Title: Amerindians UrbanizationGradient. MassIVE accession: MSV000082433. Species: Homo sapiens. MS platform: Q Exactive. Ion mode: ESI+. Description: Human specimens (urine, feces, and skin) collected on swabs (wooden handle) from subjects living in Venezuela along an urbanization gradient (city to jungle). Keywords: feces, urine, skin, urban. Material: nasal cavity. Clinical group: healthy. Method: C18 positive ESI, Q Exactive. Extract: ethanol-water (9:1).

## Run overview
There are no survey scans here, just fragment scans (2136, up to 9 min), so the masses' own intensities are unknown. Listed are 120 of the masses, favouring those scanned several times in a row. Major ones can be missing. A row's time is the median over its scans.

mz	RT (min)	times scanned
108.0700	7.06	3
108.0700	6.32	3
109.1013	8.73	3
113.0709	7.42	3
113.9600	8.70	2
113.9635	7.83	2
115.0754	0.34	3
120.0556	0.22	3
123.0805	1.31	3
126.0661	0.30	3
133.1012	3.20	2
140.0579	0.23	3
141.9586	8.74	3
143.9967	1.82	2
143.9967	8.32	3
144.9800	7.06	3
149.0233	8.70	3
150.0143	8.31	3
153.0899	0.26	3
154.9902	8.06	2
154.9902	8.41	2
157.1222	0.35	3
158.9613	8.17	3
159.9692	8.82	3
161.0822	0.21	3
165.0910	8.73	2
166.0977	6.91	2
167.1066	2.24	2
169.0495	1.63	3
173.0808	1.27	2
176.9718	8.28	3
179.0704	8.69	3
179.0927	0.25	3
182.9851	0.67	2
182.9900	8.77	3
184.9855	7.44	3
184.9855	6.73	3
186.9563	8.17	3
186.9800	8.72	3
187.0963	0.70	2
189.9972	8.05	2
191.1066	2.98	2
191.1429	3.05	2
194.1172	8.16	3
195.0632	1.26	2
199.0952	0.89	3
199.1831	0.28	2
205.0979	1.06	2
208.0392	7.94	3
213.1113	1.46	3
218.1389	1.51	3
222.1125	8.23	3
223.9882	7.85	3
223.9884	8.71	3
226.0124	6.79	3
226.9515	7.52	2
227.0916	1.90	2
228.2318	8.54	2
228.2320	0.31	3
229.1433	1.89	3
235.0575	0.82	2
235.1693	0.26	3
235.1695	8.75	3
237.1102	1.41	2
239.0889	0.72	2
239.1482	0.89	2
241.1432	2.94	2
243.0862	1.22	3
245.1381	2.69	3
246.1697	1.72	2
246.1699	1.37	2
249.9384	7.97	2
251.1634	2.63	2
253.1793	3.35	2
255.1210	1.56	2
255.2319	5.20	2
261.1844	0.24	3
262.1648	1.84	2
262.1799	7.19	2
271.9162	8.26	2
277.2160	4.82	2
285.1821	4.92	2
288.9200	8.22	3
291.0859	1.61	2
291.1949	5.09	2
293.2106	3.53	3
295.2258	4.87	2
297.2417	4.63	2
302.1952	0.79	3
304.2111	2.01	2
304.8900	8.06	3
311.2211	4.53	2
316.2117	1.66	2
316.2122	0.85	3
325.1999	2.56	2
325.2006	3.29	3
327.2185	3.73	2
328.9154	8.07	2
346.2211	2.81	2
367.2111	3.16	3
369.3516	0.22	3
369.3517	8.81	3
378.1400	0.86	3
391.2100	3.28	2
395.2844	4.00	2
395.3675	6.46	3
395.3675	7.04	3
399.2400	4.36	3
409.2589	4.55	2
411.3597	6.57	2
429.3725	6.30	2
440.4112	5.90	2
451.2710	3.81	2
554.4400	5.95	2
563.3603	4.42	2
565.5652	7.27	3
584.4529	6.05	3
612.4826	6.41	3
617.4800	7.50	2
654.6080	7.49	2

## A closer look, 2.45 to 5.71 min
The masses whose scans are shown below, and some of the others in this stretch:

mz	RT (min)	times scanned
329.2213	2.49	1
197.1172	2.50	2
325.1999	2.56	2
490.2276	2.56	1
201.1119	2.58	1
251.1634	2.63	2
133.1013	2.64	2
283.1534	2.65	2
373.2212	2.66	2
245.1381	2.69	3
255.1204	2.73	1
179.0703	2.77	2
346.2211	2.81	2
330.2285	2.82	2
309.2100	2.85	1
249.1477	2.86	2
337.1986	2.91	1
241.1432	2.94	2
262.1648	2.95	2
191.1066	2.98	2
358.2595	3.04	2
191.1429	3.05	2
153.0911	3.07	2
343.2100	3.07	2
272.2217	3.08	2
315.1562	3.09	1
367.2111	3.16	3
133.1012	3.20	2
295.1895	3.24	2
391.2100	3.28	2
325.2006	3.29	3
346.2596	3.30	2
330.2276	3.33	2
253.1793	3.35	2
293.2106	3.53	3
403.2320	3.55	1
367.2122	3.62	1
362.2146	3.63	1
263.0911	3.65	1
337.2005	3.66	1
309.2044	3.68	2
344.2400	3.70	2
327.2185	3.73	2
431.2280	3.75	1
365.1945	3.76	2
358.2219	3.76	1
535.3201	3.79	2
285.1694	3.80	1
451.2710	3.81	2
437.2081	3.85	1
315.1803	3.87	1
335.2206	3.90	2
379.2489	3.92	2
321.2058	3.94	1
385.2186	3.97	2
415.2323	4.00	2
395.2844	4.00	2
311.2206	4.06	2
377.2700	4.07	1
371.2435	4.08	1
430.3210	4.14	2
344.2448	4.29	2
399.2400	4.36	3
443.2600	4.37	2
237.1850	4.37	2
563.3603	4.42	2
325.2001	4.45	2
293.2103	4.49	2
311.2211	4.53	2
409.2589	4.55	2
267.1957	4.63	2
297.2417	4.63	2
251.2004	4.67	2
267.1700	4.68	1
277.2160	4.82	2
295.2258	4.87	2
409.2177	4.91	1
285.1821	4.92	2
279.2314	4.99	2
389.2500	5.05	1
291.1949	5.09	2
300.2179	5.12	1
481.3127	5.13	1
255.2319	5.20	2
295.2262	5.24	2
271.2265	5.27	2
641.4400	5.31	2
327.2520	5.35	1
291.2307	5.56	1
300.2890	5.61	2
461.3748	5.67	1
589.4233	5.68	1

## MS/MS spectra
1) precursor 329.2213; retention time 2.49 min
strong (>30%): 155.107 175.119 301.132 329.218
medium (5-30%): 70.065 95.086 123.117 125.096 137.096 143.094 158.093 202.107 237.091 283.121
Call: Fragments with one fitting formula: 155.107 C9H15O2+, 137.096 C9H13O+, 123.117 C9H15+, 95.086 C7H11+, 70.065 C4H8N+. Possible markers: 70.065 (proline immonium).

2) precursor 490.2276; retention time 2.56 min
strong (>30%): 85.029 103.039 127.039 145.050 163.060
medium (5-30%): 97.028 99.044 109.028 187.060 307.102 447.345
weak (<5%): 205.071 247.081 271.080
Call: Fragment formulas: 145.050 C6H9O4+, 127.039 C6H7O3+, 103.039 C4H7O3+, 85.029 C4H5O2+. [M+NH4]+ of C22H32O11; a weak lead is CC(CCc1ccc(O)cc1)OC1OC(COC(=O)CC(C)(O)CC(=O)O)C(O)C(O)C1O or something close to it.
Structure candidates for C22H32O11 [M+NH4]+, most likely first:
  0.24 CC(CCc1ccc(O)cc1)OC1OC(COC(=O)CC(C)(O)CC(=O)O)C(O)C(O)C1O
  0.76 none of these

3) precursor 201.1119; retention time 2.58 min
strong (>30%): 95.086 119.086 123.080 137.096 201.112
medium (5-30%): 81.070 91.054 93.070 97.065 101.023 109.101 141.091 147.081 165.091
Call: Peaks explained: 137.096 C9H13O+, 119.086 C9H11+. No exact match. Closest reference: Azelaic acid, O=C(O)CCCCCCCC(=O)O ([M+H]+ 189.1121), shifted by +12.0000 (+C). That gives C10H16O4 ([M+H]+). The formula is firmer than the structure.

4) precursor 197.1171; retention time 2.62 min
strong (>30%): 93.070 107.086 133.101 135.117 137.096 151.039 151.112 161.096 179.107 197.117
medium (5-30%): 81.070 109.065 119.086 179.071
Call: Peaks explained: 179.107 C11H15O2+, 137.096 C9H13O+, 135.117 C10H15+, 107.086 C8H11+. Ion formula C11H17O3+; adduct and structure open.

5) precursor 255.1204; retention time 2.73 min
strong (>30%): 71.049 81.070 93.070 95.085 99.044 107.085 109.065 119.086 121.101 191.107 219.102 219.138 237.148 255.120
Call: Ion formula C11H20NaO5+; adduct and structure open. Another ion of the same compound would help confirm this.

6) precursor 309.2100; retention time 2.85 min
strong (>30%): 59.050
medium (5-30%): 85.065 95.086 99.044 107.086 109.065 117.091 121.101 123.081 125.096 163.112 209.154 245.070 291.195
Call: Fragments with one fitting formula: 117.091 C6H13O2+, 109.065 C7H9O+, 99.044 C5H7O2+, 85.065 C5H9O+, 59.050 C3H7O+.

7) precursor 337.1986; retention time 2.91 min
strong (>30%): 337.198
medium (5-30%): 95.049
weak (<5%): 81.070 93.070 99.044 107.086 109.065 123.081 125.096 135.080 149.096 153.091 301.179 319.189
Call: Ion formula C17H30NaO5+; adduct and structure open. Another ion of the same compound would help confirm this.

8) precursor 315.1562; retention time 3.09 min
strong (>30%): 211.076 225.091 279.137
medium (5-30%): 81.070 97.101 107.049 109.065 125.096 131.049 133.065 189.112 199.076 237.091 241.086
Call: Ion formula C17H24NaO4+; adduct and structure open. Another ion of the same compound would help confirm this.

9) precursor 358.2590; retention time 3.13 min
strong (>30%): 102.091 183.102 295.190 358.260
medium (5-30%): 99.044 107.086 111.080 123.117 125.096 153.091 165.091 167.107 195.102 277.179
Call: Ion formula C19H36NO5+; adduct and structure open.

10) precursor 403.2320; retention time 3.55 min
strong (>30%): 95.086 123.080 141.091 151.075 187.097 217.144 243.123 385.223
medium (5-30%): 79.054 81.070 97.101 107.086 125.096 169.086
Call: C20H35O8+ fits the precursor's mass; [M+H]+ of C20H34O8. Structure not assigned.

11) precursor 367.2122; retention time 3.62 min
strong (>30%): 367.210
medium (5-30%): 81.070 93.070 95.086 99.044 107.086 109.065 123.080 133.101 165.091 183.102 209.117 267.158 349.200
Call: Elutes with scan 10, and the two masses fit one molecule, C20H34O8, as [M+H]+ there and [M+H-2H2O]+ here. The ion is then C20H31O6+.

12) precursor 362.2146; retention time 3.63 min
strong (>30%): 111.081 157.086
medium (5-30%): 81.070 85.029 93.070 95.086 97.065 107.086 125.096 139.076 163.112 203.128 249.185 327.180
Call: Fragments with one fitting formula: 157.086 C8H13O3+, 111.081 C7H11O+, 97.065 C6H9O+, 95.086 C7H11+, 85.029 C4H5O2+.

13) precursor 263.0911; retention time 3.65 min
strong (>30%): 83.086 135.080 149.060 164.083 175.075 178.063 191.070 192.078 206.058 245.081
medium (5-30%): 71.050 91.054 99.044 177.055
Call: Likely formula C14H14O5 ([M+H]+, ion C14H15O5+).

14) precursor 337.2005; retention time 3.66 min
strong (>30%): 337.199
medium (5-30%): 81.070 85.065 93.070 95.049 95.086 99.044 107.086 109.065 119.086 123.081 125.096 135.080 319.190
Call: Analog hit: FA 18:3;O2 | [M+H-H2O]+ | delta +43.9898 | +CO2. Ion formula C19H29O5+. Treat the relationship as a lead only.

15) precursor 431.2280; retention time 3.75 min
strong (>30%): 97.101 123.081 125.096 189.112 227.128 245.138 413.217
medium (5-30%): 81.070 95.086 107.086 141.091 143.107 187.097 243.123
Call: Ion formula C21H35O9+; adduct and structure open.

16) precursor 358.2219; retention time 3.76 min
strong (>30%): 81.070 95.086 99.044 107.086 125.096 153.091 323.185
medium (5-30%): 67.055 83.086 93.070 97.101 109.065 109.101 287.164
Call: Likely formula C18H28O6 ([M+NH4]+, ion C18H32NO6+).

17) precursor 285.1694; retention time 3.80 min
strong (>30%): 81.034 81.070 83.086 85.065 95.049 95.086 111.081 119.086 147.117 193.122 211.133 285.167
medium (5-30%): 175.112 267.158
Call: Ion formula C15H25O5+; adduct and structure open.

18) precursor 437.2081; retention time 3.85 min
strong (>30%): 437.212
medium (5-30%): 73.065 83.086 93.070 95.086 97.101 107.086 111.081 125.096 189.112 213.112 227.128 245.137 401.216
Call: Fragments with one fitting formula: 111.081 C7H11O+, 107.086 C8H11+, 97.101 C7H13+, 83.086 C6H11+, 73.065 C4H9O+.

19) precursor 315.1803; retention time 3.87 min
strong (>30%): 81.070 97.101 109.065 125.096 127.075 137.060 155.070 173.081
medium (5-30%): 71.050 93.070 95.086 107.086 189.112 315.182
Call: Ion formula C16H27O6+; adduct and structure open.

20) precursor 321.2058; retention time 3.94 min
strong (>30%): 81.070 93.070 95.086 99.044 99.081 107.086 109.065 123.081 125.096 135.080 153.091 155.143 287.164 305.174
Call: Likely formula C19H28O4 ([M+H]+, ion C19H29O4+).

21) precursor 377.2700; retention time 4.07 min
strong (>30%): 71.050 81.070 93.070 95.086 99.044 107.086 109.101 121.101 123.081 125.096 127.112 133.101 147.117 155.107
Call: Ion formula probably C23H37O4+. Another ion of the same compound would help confirm this.

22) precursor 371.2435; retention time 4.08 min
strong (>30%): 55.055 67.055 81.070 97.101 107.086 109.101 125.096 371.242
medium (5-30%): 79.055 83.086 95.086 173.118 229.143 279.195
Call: Ion formula C20H35O6+; adduct and structure open.

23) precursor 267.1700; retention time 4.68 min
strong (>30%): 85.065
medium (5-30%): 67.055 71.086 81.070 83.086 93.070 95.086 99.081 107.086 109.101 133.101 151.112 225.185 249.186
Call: Ion formula probably C14H23N2O3+. The call may need more than this one scan.

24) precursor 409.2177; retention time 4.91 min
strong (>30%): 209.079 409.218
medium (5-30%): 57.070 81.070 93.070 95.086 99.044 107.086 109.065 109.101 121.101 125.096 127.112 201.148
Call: Fragments with one fitting formula: 109.101 C8H13+, 107.086 C8H11+, 95.086 C7H11+, 93.070 C7H9+, 81.070 C6H9+.

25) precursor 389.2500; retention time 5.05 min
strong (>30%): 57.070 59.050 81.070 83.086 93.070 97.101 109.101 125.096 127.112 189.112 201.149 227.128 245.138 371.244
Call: Fragments with one fitting formula: 127.112 C8H15O+, 97.101 C7H13+, 93.070 C7H9+, 59.050 C3H7O+, 57.070 C4H9+.

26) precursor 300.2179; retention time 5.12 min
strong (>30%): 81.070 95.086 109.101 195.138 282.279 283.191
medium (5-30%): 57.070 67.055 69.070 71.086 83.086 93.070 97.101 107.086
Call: Neutral losses: NH3 to 283.191. Fragments with one fitting formula: 109.101 C8H13+, 95.086 C7H11+, 83.086 C6H11+, 81.070 C6H9+, 69.070 C5H9+.

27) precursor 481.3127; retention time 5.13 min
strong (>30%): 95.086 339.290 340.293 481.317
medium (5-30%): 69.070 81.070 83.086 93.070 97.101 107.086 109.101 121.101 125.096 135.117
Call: Ion formula C23H47NO7P+; adduct and structure open. Likely class: Glycerophospholipids. The selected precursor is its M+1 isotope peak.

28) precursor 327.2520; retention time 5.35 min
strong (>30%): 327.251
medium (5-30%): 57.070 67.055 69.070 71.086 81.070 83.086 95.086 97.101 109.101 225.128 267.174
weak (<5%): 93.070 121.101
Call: Fragments with one fitting formula: 97.101 C7H13+, 95.086 C7H11+, 81.070 C6H9+, 69.070 C5H9+, 57.070 C4H9+.

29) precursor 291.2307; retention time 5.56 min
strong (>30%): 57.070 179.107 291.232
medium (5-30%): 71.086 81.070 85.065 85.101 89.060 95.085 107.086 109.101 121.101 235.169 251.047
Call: Neutral losses: C4H8 to 235.169. Ion formula probably C19H31O2+.

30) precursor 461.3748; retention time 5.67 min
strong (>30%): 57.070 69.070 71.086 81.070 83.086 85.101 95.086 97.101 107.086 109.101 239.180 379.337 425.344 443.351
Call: Fragments with one fitting formula: 109.101 C8H13+, 95.086 C7H11+, 81.070 C6H9+, 71.086 C5H11+, 57.070 C4H9+.

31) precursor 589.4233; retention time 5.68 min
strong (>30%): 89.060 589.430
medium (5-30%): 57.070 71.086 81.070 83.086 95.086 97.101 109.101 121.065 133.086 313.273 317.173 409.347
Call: Fragments with one fitting formula: 95.086 C7H11+, 89.060 C4H9O2+, 81.070 C6H9+, 71.086 C5H11+, 57.070 C4H9+. Possible markers: 89.060 (polyethylene glycol unit). Formula candidates: C32H62O7P+ 0.49.

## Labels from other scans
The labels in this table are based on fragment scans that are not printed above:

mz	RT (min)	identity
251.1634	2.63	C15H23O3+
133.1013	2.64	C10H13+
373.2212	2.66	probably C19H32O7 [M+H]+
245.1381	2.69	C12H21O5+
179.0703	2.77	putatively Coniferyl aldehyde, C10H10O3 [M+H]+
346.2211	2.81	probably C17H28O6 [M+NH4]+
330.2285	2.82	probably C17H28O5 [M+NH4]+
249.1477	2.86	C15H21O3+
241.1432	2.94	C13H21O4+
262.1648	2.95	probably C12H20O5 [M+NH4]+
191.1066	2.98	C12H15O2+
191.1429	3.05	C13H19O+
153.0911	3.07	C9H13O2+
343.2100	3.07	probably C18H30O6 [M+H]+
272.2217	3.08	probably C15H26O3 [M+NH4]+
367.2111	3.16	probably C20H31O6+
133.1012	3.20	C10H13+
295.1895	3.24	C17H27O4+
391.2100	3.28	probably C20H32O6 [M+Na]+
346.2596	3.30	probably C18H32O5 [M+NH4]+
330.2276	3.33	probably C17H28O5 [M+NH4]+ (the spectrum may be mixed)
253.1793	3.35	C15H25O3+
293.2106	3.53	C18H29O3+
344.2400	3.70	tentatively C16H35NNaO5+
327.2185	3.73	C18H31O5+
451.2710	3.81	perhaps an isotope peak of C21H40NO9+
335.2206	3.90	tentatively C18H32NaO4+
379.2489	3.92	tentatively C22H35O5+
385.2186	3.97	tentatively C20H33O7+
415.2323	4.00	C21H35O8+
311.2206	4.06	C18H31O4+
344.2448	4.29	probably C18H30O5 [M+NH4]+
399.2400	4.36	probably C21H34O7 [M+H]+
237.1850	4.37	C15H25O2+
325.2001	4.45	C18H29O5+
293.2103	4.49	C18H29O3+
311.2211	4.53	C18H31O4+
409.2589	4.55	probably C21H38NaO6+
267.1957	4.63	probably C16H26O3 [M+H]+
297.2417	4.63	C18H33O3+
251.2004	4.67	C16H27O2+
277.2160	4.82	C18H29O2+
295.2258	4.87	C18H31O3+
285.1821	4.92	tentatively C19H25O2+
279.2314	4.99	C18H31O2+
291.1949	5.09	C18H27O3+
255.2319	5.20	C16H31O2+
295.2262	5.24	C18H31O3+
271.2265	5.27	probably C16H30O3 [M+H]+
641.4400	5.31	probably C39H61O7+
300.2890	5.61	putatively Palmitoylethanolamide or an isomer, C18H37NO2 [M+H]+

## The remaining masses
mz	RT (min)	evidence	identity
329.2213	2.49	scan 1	unknown
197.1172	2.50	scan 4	C11H17O3+
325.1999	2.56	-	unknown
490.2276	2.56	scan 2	tentatively CC(CCc1ccc(O)cc1)OC1OC(COC(=O)CC(C)(O)CC(=O)O)C(O)C(O)C1O or an isomer, C22H32O11 [M+NH4]+
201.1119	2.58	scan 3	probably C10H16O4 [M+H]+
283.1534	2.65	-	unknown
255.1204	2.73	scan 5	probably C11H20NaO5+
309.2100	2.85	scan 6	unknown
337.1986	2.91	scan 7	probably C17H30NaO5+
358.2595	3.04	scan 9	C19H36NO5+
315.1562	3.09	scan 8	probably C17H24NaO4+
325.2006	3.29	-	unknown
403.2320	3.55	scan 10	probably C20H34O8 [M+H]+
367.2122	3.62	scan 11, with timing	probably [M+H-2H2O]+ of the molecule that gives 403.2320 (C20H34O8)
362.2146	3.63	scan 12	unknown
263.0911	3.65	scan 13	probably C14H14O5 [M+H]+
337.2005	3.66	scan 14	C19H29O5+
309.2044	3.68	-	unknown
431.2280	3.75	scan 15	C21H35O9+
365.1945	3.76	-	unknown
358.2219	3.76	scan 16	probably C18H28O6 [M+NH4]+
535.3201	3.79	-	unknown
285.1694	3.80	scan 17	C15H25O5+
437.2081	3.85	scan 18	unknown
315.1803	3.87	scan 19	C16H27O6+
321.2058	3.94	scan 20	probably C19H28O4 [M+H]+
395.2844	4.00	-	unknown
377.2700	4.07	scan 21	tentatively C23H37O4+
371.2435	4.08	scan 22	C20H35O6+
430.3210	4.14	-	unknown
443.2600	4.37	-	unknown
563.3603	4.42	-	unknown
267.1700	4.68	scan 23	tentatively C14H23N2O3+
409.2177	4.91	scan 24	unknown
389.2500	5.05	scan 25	unknown
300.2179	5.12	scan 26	unknown
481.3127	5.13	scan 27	perhaps an isotope peak of C23H47NO7P+
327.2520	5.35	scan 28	unknown
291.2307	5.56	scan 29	tentatively C19H31O2+
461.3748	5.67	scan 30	unknown
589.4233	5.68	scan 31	unknown

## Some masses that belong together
- At 3.55 min, 2 masses probably come from one molecule, C20H34O8: 403.2320 [M+H]+ and 367.2122 [M+H-2H2O]+.